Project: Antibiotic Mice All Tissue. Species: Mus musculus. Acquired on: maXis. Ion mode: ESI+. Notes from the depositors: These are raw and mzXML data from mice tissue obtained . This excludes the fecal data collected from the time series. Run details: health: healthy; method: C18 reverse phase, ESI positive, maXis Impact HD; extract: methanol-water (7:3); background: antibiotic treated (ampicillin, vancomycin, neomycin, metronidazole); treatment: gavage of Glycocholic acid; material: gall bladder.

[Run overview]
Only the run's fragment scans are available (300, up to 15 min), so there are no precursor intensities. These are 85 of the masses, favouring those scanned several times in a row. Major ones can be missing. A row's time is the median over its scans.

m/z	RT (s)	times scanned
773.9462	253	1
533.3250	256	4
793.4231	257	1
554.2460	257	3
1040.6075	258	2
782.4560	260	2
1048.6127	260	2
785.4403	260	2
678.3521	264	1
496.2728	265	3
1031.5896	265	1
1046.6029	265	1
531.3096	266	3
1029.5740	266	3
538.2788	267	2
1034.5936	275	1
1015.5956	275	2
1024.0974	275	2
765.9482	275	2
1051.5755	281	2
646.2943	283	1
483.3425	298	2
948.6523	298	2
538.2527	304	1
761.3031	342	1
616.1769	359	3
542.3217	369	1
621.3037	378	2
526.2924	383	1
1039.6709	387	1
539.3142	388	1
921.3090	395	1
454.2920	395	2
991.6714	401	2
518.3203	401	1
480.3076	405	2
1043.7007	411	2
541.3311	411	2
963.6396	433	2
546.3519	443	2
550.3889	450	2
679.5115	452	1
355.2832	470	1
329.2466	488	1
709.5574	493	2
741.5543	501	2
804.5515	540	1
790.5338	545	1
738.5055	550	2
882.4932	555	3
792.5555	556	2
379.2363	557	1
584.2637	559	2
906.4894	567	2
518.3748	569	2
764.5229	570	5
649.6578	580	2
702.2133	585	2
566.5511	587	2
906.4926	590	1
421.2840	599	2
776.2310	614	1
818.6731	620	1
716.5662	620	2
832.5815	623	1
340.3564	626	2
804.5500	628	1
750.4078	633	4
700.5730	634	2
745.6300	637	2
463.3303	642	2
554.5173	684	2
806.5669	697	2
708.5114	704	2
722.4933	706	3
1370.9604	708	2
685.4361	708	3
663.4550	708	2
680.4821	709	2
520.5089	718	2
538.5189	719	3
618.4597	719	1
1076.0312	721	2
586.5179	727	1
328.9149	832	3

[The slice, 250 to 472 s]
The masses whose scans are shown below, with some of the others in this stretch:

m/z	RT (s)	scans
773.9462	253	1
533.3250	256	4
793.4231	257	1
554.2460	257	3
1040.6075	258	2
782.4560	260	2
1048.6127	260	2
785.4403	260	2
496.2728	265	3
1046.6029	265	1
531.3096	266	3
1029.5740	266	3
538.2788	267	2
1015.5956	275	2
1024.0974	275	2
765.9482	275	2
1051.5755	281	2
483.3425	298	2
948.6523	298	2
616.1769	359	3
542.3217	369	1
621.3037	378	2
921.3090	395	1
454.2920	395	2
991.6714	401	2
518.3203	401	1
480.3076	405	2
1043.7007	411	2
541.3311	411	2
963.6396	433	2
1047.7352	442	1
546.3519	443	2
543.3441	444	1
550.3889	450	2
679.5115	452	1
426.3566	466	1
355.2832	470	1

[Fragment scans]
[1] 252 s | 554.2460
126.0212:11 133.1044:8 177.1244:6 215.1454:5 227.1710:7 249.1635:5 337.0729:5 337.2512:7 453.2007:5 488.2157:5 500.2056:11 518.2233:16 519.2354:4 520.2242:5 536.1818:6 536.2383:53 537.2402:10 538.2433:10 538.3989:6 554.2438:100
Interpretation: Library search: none. Candidate ion formulas, none certain: C30H37FN3O4S+ 0.10. Mass differences fit 2 H2O to 518.2233.

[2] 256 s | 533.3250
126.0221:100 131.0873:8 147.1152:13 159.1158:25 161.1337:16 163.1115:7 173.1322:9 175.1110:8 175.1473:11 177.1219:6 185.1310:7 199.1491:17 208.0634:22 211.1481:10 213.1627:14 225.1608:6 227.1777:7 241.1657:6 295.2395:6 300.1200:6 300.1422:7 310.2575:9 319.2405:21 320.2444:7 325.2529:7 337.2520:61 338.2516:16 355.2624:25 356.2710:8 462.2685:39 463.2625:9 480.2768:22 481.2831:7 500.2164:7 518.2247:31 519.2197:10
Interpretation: Ion C26H49N2O7S+, likely [M+NH4]+ of C26H45NO7S; structure open. Likely class: Steroids and steroid derivatives.
Fragment ions:
126.0221 C2H8NO3S+
131.0873 C7H15S+
147.1152 C11H15+
159.1158 C12H15+
163.1115 C11H15O+
173.1322 C13H17+
175.1110 C12H15O+
175.1473 C13H19+
177.1219 C7H17N2O3+
185.1310 C14H17+
199.1491 C15H19+
208.0634 C7H14NO4S+
211.1481 C16H19+
213.1627 C16H21+
225.1608 C12H21N2O2+
227.1777 C17H23+
295.2395 C17H31N2O2+
300.1422 C14H22NO6+
310.2575 C19H36NS+
355.2624 C24H35O2+
462.2685 C26H40NO4S+
463.2625 C25H39N2O4S+
480.2768 C26H42NO5S+ (2 H2O + NH3 lost)

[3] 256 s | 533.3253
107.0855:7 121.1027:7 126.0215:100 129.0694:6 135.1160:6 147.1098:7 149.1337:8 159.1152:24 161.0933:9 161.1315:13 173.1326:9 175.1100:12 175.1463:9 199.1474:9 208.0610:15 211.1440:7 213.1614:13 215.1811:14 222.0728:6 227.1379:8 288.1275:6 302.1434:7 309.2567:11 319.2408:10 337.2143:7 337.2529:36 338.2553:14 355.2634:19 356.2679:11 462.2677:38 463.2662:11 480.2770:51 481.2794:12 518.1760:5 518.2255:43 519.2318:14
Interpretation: Ion C26H49N2O7S+, likely [M+NH4]+ of C26H45NO7S; structure open. Likely class: Steroids and steroid derivatives.
Fragment ions:
107.0855 C8H11+
126.0215 C2H8NO3S+
129.0694 C10H9+
135.1160 C10H15+
161.1315 C12H17+
173.1326 C13H17+
175.1100 C12H15O+
175.1463 C13H19+
199.1474 C15H19+
208.0610 C10H10NO4+
211.1440 C11H19N2O2+
215.1811 C13H27S+
227.1379 C11H19N2O3+
288.1275 C13H22NO4S+
302.1434 C14H24NO4S+
309.2567 C23H33+
462.2677 C26H40NO4S+
480.2770 C26H42NO5S+ (2 H2O + NH3 lost)

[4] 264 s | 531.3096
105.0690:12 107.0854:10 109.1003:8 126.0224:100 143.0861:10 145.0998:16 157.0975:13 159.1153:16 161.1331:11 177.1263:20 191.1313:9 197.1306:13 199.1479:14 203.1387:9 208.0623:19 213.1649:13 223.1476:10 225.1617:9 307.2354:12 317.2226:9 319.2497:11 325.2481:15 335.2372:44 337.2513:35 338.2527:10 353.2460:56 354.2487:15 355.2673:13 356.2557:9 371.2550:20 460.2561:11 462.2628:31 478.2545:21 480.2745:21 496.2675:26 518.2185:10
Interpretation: Tentative composition C26H47N2O7S+. Likely class: Steroids and steroid derivatives.
Ranked candidates for C26H43NO7S [M+NH4]+:
CC(CCC(=O)NCCS(=O)(=O)O)C1CCC2C3C(=O)C(O)C4CC(O)CCC4(C)C3CCC12C (in silico) 0.14
other 0.86
Fragment ions:
105.0690 C8H9+
107.0854 C8H11+
109.1003 C8H13+
126.0224 C2H8NO3S+
143.0861 C11H11+
145.0998 C11H13+
157.0975 C7H13N2O2+
159.1153 C12H15+
161.1331 C12H17+
177.1263 C12H17O+
197.1306 C15H17+
199.1479 C15H19+
203.1387 C9H19N2O3+
208.0623 C7H14NO4S+
213.1649 C16H21+
225.1617 C17H21+
307.2354 C18H31N2O2+
319.2497 C20H33NO2+•
325.2481 C18H33N2O3+
355.2673 C21H39O2S+
356.2557 C23H34NO2+
460.2561 C22H40N2O6S+•

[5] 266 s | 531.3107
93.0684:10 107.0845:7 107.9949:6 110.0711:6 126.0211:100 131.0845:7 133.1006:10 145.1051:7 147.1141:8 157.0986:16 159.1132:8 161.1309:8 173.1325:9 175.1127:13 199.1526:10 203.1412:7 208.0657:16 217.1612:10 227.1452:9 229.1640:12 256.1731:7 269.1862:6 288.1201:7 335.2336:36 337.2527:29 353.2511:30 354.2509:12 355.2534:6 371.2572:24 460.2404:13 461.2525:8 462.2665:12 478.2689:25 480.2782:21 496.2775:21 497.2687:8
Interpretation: Ion C26H47N2O7S+, likely [M+NH4]+ of C26H43NO7S; structure open. Likely class: Steroids and steroid derivatives. This scan alone may not settle the call.
Ranked candidates for C26H43NO7S [M+NH4]+:
7-oxo-taurodeoxycholate, CC(CCC(=O)NCCS(=O)(=O)O)C1CCC2C3C(=O)CC4CC(O)CCC4(C)C3CC(O)C12C 0.18
CC(CCC(=O)NCCS(=O)(=O)O)C1CCC2C3C(O)C(=O)C4CC(O)CCC4(C)C3CCC12C (in silico) 0.11
other 0.71
Fragment ions:
93.0684 C7H9+
107.0845 C8H11+
126.0211 C2H8NO3S+
131.0845 C10H11+
133.1006 C10H13+
145.1051 C8H17S+
159.1132 C7H15N2O2+
161.1309 C12H17+
173.1325 C13H17+
175.1127 C12H15O+
203.1412 C14H19O+
208.0657 C10H12N2OS+•
217.1612 C12H25OS+
227.1452 C13H23OS+
256.1731 C14H26NOS+
269.1862 C14H25N2O3+
354.2509 C19H34N2O4+•
371.2572 C24H35O3+
461.2525 C23H41O7S+ (C3H6N2 lost)
497.2687 C25H41N2O6S+

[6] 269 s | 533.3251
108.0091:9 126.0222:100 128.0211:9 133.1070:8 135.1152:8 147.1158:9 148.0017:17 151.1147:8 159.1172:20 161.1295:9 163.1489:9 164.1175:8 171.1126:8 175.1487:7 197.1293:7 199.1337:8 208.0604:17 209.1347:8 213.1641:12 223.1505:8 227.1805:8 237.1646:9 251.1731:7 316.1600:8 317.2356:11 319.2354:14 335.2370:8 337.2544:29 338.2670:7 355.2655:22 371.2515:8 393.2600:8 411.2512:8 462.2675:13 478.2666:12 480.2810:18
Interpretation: Tentatively taurohyocholic acid, CC(CCC(=O)NCCS(=O)(=O)O)C1CCC2C3C(O)C(O)C4CC(O)CCC4(C)C3CCC12C or a related isomer (C26H45NO7S, [M+NH4]+). Likely class: Steroids and steroid derivatives.
Ranked candidates for C26H45NO7S [M+NH4]+:
taurohyocholic acid, CC(CCC(=O)NCCS(=O)(=O)O)C1CCC2C3C(O)C(O)C4CC(O)CCC4(C)C3CCC12C 0.31
CC(CCC(=O)NCCS(=O)(=O)O)C1CCC2C3(O)CCC4CC(O)CCC4(C)C3CC(O)C12C 0.15
CC(CCC(=O)NCCS(=O)(=O)O)C1CCC2(O)C3C(O)CC4CC(O)CCC4(C)C3CCC12C 0.05
other 0.49
Fragment ions:
126.0222 C2H8NO3S+
147.1158 C11H15+
159.1172 C12H15+
163.1489 C12H19+
171.1126 C8H15N2O2+
175.1487 C13H19+
197.1293 C10H17N2O2+
199.1337 C11H19O3+
208.0604 C10H10NO4+
209.1347 C13H21S+
213.1641 C16H21+
223.1505 C14H23S+
237.1646 C18H21+
251.1731 C14H23N2O2+
319.2354 C19H31N2O2+
338.2670 C20H36NO3+
355.2655 C21H39O2S+
411.2512 C18H39N2O6S+
462.2675 C26H40NO4S+

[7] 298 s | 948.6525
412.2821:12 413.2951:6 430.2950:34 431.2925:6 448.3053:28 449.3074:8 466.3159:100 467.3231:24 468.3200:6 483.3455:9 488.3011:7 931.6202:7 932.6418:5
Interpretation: Tentative composition C52H90N3O12+. Another ion of the same compound would help confirm this.
Fragment ions:
413.2951 C29H37N2+
430.2950 C26H40NO4+
448.3053 C26H42NO5+
466.3159 C26H44NO6+
483.3455 C31H47O4+
931.6202 C52H87N2O12+ (NH3 lost)

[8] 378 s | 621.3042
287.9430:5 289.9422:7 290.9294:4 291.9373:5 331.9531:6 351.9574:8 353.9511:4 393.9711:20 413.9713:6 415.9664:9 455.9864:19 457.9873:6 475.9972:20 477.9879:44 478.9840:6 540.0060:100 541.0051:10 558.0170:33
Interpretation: Ion formula C29H50O12P+; adduct and structure open. This scan alone may not settle the call. Much of the strong signal is not assigned to this ion.

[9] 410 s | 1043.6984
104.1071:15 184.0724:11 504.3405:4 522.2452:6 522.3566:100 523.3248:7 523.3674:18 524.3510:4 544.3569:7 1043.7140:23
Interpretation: Ion formula C52H105N2O14P2+; adduct and structure open. Much of the strong signal is not assigned to this ion.

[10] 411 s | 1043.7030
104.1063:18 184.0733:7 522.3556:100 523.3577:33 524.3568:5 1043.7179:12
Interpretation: Ion formula C52H105N2O14P2+; adduct and structure open. Much of the strong signal is not assigned to this ion.

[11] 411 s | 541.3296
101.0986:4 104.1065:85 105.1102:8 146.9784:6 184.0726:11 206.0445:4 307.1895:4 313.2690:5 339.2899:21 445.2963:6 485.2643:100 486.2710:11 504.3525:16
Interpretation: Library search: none. Candidate ion formulas, none certain: C28H49N2O6S+ 0.14. Mass differences fit C4H8 to 485.2643. Fragments with one fitting formula: 104.1065 C5H14NO+. Often a marker: 104.1065 (choline); isomers are possible.

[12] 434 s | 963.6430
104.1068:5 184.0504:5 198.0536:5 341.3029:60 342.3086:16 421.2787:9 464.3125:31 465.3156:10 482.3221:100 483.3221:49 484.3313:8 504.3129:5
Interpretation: Tentative composition C46H97N2O14P2+. This scan alone may not settle the call.
Fragment ions:
104.1068 C5H14NO+
341.3029 C21H41O3+

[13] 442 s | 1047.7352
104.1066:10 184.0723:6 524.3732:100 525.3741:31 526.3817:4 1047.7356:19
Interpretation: Ion formula C52H109N2O14P2+; adduct and structure open. Much of the strong signal is not assigned to this ion.

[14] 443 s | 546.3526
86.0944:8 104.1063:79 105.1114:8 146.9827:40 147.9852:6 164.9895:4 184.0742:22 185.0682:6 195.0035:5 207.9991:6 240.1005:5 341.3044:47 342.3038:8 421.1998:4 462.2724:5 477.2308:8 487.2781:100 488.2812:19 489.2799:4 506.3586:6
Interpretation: A weak lead: LPC 18:0, C26H54NO7P, [M+Na]+.
Fragment ions:
104.1063 C5H14NO+
146.9827 C4H4O4P+
341.3044 C21H41O3+
487.2781 C23H45NaO7P+ (C3H9N lost)

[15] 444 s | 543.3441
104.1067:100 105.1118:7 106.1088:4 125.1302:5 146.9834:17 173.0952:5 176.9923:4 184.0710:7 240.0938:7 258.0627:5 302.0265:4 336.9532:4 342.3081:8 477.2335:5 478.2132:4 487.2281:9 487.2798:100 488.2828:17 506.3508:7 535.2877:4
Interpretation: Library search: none. Formula: undetermined. Mass differences fit C4H8 to 487.2798. Fragments with one fitting formula: 104.1067 C5H14NO+. Often a marker: 104.1067 (choline); isomers are possible.

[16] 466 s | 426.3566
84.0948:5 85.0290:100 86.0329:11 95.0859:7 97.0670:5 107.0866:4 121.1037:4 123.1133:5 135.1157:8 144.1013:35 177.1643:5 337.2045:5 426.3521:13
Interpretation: Ion formula C25H48NO4+; adduct and structure open. Likely class: Fatty Acyls. This scan alone may not settle the call.
Fragment ions:
85.0290 C4H5O2+
95.0859 C7H11+
135.1157 C10H15+
144.1013 C7H14NO2+
177.1643 C13H21+
426.3521 precursor

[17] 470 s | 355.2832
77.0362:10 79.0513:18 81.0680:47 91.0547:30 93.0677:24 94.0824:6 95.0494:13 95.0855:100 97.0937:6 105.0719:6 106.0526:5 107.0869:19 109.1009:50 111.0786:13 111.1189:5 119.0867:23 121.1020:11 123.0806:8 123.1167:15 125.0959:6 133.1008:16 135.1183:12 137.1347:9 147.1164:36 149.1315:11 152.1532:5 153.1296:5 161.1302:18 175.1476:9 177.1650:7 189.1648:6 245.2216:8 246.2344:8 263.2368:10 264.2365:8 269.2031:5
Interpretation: Ion C21H39O4+, likely [M+H]+ of C21H38O4; structure open.
Fragment ions:
91.0547 C7H7+
95.0494 C6H7O+
95.0855 C7H11+
109.1009 C8H13+
121.1020 C9H13+
123.0806 C8H11O+
123.1167 C9H15+
125.0959 C8H13O+
133.1008 C10H13+
147.1164 C11H15+
149.1315 C11H17+
175.1476 C13H19+
263.2368 C18H31O+ (C3H8O3 lost)

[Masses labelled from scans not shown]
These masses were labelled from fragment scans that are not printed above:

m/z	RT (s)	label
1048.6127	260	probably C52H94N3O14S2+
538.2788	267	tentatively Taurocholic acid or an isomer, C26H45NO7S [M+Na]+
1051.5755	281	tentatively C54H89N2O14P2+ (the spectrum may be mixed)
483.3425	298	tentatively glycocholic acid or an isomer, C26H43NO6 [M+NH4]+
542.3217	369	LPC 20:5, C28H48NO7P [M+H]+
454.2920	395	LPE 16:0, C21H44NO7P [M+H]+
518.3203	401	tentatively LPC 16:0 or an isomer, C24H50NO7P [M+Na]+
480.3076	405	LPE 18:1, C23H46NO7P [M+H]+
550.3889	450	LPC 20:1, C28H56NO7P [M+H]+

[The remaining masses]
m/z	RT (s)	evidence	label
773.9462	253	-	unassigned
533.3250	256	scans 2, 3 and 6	tentatively taurohyocholic acid or an isomer, C26H45NO7S [M+NH4]+
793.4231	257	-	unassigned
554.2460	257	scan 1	unassigned
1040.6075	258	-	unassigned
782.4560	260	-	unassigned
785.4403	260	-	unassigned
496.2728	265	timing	probably [M+H-H2O]+ of the molecule that gives 531.3096 (C26H43NO7S)
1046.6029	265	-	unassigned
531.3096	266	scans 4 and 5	probably C26H43NO7S [M+NH4]+
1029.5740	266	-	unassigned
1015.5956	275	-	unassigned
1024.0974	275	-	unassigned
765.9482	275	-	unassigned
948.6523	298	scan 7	tentatively C52H90N3O12+
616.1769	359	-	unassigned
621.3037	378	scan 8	probably C29H50O12P+ (the spectrum may be mixed)
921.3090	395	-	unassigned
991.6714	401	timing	probably [2M+H]+ of the molecule that gives 518.3203 (tentatively LPC 16:0 or an isomer)
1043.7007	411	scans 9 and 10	probably C52H105N2O14P2+ (the spectrum may be mixed)
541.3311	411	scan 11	unassigned
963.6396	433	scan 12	tentatively C46H97N2O14P2+
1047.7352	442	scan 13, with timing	probably [2M+H]+ of the molecule that gives 546.3519 (tentatively LPC 18:0)
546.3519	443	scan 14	tentatively LPC 18:0, C26H54NO7P [M+Na]+
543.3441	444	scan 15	unassigned
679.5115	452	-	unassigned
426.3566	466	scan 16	probably C25H48NO4+
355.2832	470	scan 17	probably C21H38O4 [M+H]+

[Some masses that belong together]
- At 266 s, 2 masses probably come from one molecule, C26H43NO7S: 531.3096 [M+NH4]+ and 496.2728 [M+H-H2O]+.
- At 401 s, 2 masses probably come from one molecule, tentatively LPC 16:0 or an isomer (C24H50NO7P): 518.3203 [M+Na]+ and 991.6714 [2M+H]+.
- At 443 s, 2 masses probably come from one molecule, tentatively LPC 18:0 (C26H54NO7P): 546.3519 [M+Na]+ and 1047.7352 [2M+H]+.